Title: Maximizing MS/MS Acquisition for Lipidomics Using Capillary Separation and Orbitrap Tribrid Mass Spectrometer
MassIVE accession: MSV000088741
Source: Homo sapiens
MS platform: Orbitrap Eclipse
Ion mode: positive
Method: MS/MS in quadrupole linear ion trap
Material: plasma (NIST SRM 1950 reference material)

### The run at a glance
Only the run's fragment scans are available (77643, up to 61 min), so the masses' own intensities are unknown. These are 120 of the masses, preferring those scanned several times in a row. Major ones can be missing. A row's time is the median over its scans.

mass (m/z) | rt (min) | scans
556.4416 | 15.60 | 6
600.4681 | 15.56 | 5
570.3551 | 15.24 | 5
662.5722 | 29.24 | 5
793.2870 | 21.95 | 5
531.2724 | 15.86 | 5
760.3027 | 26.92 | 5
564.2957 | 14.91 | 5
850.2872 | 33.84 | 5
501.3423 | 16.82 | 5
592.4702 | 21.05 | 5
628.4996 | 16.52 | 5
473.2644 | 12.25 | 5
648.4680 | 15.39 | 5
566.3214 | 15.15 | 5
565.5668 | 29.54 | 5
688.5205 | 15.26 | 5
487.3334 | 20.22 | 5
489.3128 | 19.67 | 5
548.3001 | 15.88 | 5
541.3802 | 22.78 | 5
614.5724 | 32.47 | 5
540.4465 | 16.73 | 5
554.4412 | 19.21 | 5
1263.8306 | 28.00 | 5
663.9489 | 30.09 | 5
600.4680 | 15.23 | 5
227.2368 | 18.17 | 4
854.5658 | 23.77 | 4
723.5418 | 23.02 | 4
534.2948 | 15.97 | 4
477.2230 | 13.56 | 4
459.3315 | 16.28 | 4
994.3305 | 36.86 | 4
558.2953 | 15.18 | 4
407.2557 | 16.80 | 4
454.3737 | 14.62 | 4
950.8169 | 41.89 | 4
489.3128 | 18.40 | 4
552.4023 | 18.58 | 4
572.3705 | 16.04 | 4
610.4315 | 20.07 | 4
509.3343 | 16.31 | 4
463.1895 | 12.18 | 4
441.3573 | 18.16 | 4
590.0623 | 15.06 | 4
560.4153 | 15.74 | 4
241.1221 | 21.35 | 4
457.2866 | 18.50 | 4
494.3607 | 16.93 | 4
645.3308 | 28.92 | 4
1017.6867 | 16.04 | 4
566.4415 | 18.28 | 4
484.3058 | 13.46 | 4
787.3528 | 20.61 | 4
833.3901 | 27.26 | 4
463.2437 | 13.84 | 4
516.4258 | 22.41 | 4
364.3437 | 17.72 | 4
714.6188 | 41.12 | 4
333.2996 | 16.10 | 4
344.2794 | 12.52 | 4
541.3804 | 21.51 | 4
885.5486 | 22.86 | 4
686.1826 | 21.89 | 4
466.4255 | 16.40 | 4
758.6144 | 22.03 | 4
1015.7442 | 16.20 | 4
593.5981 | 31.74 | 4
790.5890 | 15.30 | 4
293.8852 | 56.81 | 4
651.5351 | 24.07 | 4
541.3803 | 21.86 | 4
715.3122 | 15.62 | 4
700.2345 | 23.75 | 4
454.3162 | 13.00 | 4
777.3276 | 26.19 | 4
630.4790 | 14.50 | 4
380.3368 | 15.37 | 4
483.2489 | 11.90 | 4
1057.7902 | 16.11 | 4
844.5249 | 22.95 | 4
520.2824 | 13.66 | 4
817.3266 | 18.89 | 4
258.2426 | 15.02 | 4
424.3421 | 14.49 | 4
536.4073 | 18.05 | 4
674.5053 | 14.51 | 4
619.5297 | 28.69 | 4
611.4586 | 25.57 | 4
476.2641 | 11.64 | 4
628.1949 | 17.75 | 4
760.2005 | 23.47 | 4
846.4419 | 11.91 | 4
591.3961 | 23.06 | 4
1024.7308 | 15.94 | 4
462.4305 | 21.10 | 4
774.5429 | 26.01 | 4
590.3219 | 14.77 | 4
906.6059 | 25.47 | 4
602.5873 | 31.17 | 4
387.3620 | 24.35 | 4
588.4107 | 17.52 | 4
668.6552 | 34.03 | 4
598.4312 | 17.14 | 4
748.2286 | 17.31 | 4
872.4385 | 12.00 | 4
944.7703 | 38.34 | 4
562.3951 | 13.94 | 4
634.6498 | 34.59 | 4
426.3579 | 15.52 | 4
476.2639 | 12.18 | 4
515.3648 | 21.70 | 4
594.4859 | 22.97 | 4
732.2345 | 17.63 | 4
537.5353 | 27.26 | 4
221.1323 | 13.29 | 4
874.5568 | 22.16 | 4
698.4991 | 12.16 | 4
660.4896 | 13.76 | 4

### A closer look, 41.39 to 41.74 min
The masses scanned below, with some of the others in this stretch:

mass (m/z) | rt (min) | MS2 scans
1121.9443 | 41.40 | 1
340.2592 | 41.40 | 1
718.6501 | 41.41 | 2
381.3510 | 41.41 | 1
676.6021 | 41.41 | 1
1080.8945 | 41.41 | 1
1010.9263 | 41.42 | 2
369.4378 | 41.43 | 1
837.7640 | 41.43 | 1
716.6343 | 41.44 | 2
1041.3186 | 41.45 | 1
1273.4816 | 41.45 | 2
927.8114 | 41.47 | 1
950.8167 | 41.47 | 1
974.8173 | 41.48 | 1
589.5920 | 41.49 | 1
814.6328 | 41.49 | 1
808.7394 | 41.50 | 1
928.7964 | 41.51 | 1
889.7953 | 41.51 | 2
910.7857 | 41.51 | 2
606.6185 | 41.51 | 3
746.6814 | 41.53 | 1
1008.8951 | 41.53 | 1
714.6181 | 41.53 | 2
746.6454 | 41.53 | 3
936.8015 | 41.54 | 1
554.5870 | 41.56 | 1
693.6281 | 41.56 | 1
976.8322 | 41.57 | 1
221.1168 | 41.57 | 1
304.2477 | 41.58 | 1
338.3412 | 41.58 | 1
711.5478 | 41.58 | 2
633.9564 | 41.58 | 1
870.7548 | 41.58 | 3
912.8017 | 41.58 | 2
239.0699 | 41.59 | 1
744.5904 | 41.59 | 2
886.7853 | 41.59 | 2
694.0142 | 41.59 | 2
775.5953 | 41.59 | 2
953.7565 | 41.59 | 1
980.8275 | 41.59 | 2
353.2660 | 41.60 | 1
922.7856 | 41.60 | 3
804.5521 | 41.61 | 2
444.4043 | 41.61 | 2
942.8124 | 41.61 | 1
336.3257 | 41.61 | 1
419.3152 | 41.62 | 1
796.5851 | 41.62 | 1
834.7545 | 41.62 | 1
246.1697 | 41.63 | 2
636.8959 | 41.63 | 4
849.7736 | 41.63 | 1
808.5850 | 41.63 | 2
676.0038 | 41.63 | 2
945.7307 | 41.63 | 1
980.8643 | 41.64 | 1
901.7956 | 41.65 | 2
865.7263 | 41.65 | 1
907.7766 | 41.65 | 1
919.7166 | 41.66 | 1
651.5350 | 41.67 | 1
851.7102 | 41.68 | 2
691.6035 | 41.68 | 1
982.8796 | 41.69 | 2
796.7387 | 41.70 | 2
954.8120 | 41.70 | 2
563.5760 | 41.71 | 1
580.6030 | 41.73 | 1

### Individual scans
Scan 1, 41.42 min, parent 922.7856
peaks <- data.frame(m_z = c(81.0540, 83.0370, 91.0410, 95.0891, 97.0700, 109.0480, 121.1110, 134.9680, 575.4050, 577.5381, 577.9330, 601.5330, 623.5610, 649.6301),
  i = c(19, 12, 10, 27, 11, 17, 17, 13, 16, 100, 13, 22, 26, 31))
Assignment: Composition C59H104NO6+; not identified further.

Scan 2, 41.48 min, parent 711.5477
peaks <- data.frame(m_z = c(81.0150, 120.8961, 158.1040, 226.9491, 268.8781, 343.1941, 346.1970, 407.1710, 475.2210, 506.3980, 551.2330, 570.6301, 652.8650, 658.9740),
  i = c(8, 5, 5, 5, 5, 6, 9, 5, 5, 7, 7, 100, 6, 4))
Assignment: Tentative composition C47H76KO2+. Another ion of the same compound would help confirm this. Some main peaks are unassigned, so the spectrum may be mixed.

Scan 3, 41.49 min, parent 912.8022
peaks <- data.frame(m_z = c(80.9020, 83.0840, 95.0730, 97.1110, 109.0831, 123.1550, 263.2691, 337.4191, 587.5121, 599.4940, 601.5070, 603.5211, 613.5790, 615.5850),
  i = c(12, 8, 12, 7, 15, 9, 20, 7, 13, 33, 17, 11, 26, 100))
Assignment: Tentative composition C58H106NO6+.

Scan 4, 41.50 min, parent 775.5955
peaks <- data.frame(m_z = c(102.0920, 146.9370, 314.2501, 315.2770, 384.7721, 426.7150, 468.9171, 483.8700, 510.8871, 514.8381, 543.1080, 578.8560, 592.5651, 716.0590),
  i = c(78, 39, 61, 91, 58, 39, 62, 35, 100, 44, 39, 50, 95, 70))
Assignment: Tentative composition C42H84N2O8P+. Some main peaks are unassigned, so the spectrum may be mixed.

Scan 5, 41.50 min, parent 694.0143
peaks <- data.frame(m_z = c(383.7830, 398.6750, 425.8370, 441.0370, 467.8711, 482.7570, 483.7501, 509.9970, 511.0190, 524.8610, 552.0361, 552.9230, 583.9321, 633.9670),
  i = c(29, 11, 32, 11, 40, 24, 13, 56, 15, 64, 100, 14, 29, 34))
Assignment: Likely inorganic or metal-containing ion. Confidence 0.65.

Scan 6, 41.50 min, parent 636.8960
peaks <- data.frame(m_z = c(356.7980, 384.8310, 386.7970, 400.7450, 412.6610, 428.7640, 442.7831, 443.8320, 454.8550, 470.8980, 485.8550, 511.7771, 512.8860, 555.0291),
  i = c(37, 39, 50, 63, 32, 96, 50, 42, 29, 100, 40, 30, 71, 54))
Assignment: Likely inorganic or metal-containing ion. Confidence 0.65.

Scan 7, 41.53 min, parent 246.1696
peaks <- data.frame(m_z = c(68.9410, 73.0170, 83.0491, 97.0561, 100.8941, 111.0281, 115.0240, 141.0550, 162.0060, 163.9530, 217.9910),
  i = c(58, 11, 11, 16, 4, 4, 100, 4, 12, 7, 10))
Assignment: Tentative composition C12H24NO4+. A better scan would help confirm this. Some main peaks are unassigned, so the spectrum may be mixed.

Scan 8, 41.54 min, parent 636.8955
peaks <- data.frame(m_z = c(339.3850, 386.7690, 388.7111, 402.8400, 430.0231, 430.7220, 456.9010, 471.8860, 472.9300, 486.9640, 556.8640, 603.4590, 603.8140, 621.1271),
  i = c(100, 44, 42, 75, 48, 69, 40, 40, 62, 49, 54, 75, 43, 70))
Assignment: Likely inorganic or metal-containing ion. Confidence 0.65.

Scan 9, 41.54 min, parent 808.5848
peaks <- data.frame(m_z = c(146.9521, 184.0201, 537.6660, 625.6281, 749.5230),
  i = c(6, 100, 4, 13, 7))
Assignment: Tentative composition C46H83NO8P+.

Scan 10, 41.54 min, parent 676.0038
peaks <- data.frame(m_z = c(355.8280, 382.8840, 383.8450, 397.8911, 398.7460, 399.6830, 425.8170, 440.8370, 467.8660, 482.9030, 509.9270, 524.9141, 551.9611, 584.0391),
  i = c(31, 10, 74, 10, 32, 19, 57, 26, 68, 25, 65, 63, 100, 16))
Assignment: Likely inorganic or metal-containing ion. Confidence 0.65.

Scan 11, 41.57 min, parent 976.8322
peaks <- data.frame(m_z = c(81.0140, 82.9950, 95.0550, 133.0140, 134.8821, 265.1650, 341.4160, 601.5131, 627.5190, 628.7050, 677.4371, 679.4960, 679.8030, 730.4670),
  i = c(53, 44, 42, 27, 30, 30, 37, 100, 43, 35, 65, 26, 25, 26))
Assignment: Tentative composition C63H110NO6+. Some main peaks are unassigned, so the spectrum may be mixed.

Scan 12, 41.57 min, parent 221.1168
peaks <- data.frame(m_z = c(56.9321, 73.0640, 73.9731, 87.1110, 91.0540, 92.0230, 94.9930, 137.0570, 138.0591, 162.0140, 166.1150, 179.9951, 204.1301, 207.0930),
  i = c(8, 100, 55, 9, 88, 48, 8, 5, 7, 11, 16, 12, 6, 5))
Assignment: Tentative composition C13H17O3+. Confidence 0.60.
Peaks: m/z 73.0640 C4H9O+ (C9H8O2 lost); m/z 91.0540 C7H7+ (C6H10O3 lost)

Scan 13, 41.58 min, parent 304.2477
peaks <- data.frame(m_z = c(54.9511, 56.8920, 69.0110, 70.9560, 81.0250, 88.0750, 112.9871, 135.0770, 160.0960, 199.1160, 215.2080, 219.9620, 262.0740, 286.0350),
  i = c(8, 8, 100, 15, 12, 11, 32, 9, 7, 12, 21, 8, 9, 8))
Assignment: Unknown.

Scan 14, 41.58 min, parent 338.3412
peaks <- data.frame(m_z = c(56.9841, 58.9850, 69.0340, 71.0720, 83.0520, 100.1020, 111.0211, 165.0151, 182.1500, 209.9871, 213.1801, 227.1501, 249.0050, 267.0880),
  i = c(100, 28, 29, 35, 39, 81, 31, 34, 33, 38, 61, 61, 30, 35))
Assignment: No annotation.

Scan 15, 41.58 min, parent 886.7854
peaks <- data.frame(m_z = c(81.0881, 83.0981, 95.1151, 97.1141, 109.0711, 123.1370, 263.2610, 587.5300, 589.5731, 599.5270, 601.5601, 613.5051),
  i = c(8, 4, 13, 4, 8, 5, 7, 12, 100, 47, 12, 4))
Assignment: Tentative composition C56H104NO6+.

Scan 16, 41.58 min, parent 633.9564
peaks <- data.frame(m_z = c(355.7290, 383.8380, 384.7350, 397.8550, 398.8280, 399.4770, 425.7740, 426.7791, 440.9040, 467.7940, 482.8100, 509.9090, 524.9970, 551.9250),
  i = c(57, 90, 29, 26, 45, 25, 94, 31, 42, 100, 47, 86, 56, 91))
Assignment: Likely inorganic or metal-containing ion. Confidence 0.65.

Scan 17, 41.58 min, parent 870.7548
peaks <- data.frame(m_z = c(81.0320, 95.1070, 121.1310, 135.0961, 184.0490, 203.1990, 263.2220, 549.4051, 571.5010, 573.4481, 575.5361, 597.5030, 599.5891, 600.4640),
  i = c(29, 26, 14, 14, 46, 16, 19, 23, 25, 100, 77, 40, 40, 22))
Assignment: Tentative composition C55H100NO6+.

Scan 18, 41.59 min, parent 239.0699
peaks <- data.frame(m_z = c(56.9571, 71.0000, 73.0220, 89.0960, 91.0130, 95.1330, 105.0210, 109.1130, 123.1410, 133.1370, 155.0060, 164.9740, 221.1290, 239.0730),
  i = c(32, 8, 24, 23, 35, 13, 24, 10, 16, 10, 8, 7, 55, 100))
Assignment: No annotation.

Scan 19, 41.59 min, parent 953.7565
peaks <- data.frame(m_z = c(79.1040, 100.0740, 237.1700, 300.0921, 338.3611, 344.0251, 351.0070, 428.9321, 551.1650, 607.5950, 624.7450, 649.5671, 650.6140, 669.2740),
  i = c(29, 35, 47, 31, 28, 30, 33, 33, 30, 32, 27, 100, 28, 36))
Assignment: Composition C61H102NaO6+; not identified further. Another ion of the same compound would help confirm this. Some main peaks are unassigned, so the spectrum may be mixed.

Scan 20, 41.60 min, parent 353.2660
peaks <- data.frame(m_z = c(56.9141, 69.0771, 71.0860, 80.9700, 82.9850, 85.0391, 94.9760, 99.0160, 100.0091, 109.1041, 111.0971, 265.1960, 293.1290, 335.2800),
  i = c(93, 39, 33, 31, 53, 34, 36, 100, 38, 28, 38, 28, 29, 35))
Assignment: No confident match or formula.

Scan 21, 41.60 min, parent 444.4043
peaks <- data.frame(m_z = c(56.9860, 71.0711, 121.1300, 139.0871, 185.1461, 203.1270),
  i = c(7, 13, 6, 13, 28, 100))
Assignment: C26H54NO4+; most likely C26H50O4 as [M+NH4]+. No structure assigned. Confidence 0.89. Class: Fatty Acyls. A better scan would help confirm this.
Peaks: m/z 203.1270 C10H19O4+
Possible structures for C26H50O4 [M+NH4]+ (probability): bis (2ethylhexyl) sebacate, CCCCC(CC)COC(=O)CCCCCCCCC(=O)OCC(CC)CCCC: 20%; Dioctyl sebacate, CCCCCCCCOC(=O)CCCCCCCCC(=O)OCCCCCCCC: 8%; other: 72%

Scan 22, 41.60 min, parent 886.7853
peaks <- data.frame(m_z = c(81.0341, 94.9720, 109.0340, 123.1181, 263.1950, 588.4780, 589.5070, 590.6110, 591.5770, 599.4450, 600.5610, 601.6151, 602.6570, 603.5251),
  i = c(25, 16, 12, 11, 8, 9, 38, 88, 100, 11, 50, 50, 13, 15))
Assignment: Tentative composition C56H104NO6+.

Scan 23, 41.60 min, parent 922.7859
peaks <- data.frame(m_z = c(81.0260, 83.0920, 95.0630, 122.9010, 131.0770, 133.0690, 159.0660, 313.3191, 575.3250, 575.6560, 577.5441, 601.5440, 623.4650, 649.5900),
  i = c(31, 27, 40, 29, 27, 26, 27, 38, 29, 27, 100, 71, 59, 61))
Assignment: Composition C59H104NO6+; not identified further. Some main peaks are unassigned, so the spectrum may be mixed.

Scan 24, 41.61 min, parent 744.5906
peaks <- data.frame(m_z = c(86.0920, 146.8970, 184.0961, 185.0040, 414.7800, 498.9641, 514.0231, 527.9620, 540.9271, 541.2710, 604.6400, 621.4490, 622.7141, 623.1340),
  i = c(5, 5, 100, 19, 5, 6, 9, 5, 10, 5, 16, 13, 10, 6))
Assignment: Tentative composition C42H83NO7P+. Confidence 0.64. Class: Glycerophospholipids.
Peaks: m/z 184.0961 C9H14NO3+

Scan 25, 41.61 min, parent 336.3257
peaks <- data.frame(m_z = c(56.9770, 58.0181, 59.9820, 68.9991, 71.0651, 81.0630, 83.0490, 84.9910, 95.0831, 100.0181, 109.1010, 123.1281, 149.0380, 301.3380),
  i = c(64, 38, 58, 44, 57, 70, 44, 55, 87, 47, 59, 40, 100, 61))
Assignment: Not annotated.

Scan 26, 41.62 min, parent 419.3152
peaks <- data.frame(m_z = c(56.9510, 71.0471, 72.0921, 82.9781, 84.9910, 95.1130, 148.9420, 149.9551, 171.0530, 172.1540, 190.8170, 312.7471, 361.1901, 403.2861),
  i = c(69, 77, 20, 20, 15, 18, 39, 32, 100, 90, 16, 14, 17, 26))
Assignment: Tentative composition C26H43O4+. Some main peaks are unassigned, so the spectrum may be mixed.

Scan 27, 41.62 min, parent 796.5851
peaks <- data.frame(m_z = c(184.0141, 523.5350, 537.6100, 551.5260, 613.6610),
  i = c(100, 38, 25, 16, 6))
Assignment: Tentative composition C45H83NO8P+. Confidence 0.59.

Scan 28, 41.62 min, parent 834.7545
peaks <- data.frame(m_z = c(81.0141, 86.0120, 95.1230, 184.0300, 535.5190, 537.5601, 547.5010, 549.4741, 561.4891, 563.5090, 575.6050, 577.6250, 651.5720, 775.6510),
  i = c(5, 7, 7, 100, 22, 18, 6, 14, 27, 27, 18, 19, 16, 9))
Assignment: Tentative composition C52H100NO6+.

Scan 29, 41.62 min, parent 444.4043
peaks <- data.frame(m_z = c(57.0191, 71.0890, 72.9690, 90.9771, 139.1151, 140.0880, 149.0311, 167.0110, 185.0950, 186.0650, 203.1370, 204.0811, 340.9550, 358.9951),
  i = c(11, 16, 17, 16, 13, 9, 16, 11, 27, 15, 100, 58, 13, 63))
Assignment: Tentative composition C26H54NO4+. Some main peaks are unassigned, so the spectrum may be mixed.

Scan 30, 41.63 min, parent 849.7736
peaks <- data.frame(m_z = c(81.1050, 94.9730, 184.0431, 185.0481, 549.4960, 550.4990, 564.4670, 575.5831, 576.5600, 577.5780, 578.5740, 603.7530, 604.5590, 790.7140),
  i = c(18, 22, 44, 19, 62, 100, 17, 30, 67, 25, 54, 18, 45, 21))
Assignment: Tentative composition C53H102NO6+. What was isolated is the M+1 isotope of that ion.

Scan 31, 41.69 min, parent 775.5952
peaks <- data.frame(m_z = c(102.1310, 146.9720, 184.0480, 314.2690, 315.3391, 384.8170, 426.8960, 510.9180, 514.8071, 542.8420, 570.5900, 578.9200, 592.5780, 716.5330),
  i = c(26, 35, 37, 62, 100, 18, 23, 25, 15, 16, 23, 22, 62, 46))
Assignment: Tentative composition C42H84N2O8P+. A better scan would help confirm this.

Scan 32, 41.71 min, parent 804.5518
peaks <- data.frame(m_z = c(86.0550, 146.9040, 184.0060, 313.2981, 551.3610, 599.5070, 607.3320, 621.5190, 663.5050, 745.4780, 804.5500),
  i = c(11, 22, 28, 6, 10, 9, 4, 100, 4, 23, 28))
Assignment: Tentative composition C44H80NNaO8P+. Confidence 0.52. Class: Glycerophospholipids.
Peaks: m/z 745.4780 C41H71NaO8P+ (C3H9N lost); m/z 804.5500 precursor

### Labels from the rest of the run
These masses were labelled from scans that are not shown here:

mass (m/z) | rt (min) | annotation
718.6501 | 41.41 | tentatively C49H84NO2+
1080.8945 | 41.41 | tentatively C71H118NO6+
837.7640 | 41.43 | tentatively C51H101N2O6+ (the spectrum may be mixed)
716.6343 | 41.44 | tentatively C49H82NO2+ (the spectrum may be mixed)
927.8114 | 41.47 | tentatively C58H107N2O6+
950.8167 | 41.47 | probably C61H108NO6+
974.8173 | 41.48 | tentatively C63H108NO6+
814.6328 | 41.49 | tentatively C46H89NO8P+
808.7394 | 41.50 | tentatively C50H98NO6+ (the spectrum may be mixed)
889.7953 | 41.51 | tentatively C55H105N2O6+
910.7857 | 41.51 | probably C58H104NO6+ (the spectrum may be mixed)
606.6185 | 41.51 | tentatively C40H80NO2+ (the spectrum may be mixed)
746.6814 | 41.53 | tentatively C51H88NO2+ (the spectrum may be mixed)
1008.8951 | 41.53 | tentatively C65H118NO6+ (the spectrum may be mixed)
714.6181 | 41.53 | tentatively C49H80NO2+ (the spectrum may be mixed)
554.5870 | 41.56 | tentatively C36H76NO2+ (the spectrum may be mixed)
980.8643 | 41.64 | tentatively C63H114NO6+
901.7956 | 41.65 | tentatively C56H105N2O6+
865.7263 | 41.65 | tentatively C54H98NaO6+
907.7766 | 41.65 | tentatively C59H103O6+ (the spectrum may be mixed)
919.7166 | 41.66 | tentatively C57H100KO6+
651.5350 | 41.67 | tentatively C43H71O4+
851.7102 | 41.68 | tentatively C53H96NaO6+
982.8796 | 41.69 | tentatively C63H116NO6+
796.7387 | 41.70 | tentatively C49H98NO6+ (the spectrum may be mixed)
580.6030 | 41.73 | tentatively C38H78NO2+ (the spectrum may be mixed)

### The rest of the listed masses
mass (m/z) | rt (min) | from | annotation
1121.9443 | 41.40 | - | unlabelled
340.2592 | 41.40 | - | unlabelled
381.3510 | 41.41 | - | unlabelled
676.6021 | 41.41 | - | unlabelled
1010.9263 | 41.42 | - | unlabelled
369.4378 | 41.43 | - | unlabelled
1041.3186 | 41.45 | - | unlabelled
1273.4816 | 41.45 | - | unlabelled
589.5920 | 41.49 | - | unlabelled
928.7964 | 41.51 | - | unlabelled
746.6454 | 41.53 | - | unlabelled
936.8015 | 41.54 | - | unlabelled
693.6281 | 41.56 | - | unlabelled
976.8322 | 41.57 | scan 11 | tentatively C63H110NO6+ (the spectrum may be mixed)
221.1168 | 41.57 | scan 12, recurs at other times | tentatively C13H17O3+ (perhaps background, or a peak's tail)
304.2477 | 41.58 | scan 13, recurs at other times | unlabelled (perhaps background, or a peak's tail)
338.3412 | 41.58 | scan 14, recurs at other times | unlabelled (perhaps background, or a peak's tail)
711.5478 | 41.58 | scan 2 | tentatively C47H76KO2+ (the spectrum may be mixed)
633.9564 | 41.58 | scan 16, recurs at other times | probably an inorganic or metal-containing ion (perhaps background, or a peak's tail)
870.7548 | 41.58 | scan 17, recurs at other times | tentatively C55H100NO6+ (perhaps background, or a peak's tail)
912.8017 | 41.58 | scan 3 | tentatively C58H106NO6+
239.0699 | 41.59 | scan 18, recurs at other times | unlabelled (perhaps background, or a peak's tail)
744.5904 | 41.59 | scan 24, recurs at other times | tentatively C42H83NO7P+ (perhaps background, or a peak's tail)
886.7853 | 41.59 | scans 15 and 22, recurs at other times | tentatively C56H104NO6+ (perhaps background, or a peak's tail)
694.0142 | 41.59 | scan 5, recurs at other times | probably an inorganic or metal-containing ion (perhaps background, or a peak's tail)
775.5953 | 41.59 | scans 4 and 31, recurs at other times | tentatively C42H84N2O8P+ (the spectrum may be mixed) (perhaps background, or a peak's tail)
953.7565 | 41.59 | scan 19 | probably C61H102NaO6+ (the spectrum may be mixed)
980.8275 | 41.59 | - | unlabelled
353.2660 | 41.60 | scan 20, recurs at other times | unlabelled (perhaps background, or a peak's tail)
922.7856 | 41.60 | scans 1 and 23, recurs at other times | probably C59H104NO6+ (perhaps background, or a peak's tail)
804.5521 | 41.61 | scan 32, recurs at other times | tentatively C44H80NNaO8P+ (perhaps background, or a peak's tail)
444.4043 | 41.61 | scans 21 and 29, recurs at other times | probably C26H50O4 [M+NH4]+ (perhaps background, or a peak's tail)
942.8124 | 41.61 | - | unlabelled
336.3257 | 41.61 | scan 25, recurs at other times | unlabelled (perhaps background, or a peak's tail)
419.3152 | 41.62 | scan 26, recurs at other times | tentatively C26H43O4+ (the spectrum may be mixed) (perhaps background, or a peak's tail)
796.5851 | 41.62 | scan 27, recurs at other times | tentatively C45H83NO8P+ (perhaps background, or a peak's tail)
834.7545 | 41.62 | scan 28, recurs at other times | tentatively C52H100NO6+ (perhaps background, or a peak's tail)
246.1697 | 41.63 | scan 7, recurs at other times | tentatively C12H24NO4+ (the spectrum may be mixed) (perhaps background, or a peak's tail)
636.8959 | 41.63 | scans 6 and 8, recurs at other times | probably an inorganic or metal-containing ion (perhaps background, or a peak's tail)
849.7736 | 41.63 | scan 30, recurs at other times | perhaps an isotope peak of C53H102NO6+ (perhaps background, or a peak's tail)
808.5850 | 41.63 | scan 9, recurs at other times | tentatively C46H83NO8P+ (perhaps background, or a peak's tail)
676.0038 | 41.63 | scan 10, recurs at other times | probably an inorganic or metal-containing ion (perhaps background, or a peak's tail)
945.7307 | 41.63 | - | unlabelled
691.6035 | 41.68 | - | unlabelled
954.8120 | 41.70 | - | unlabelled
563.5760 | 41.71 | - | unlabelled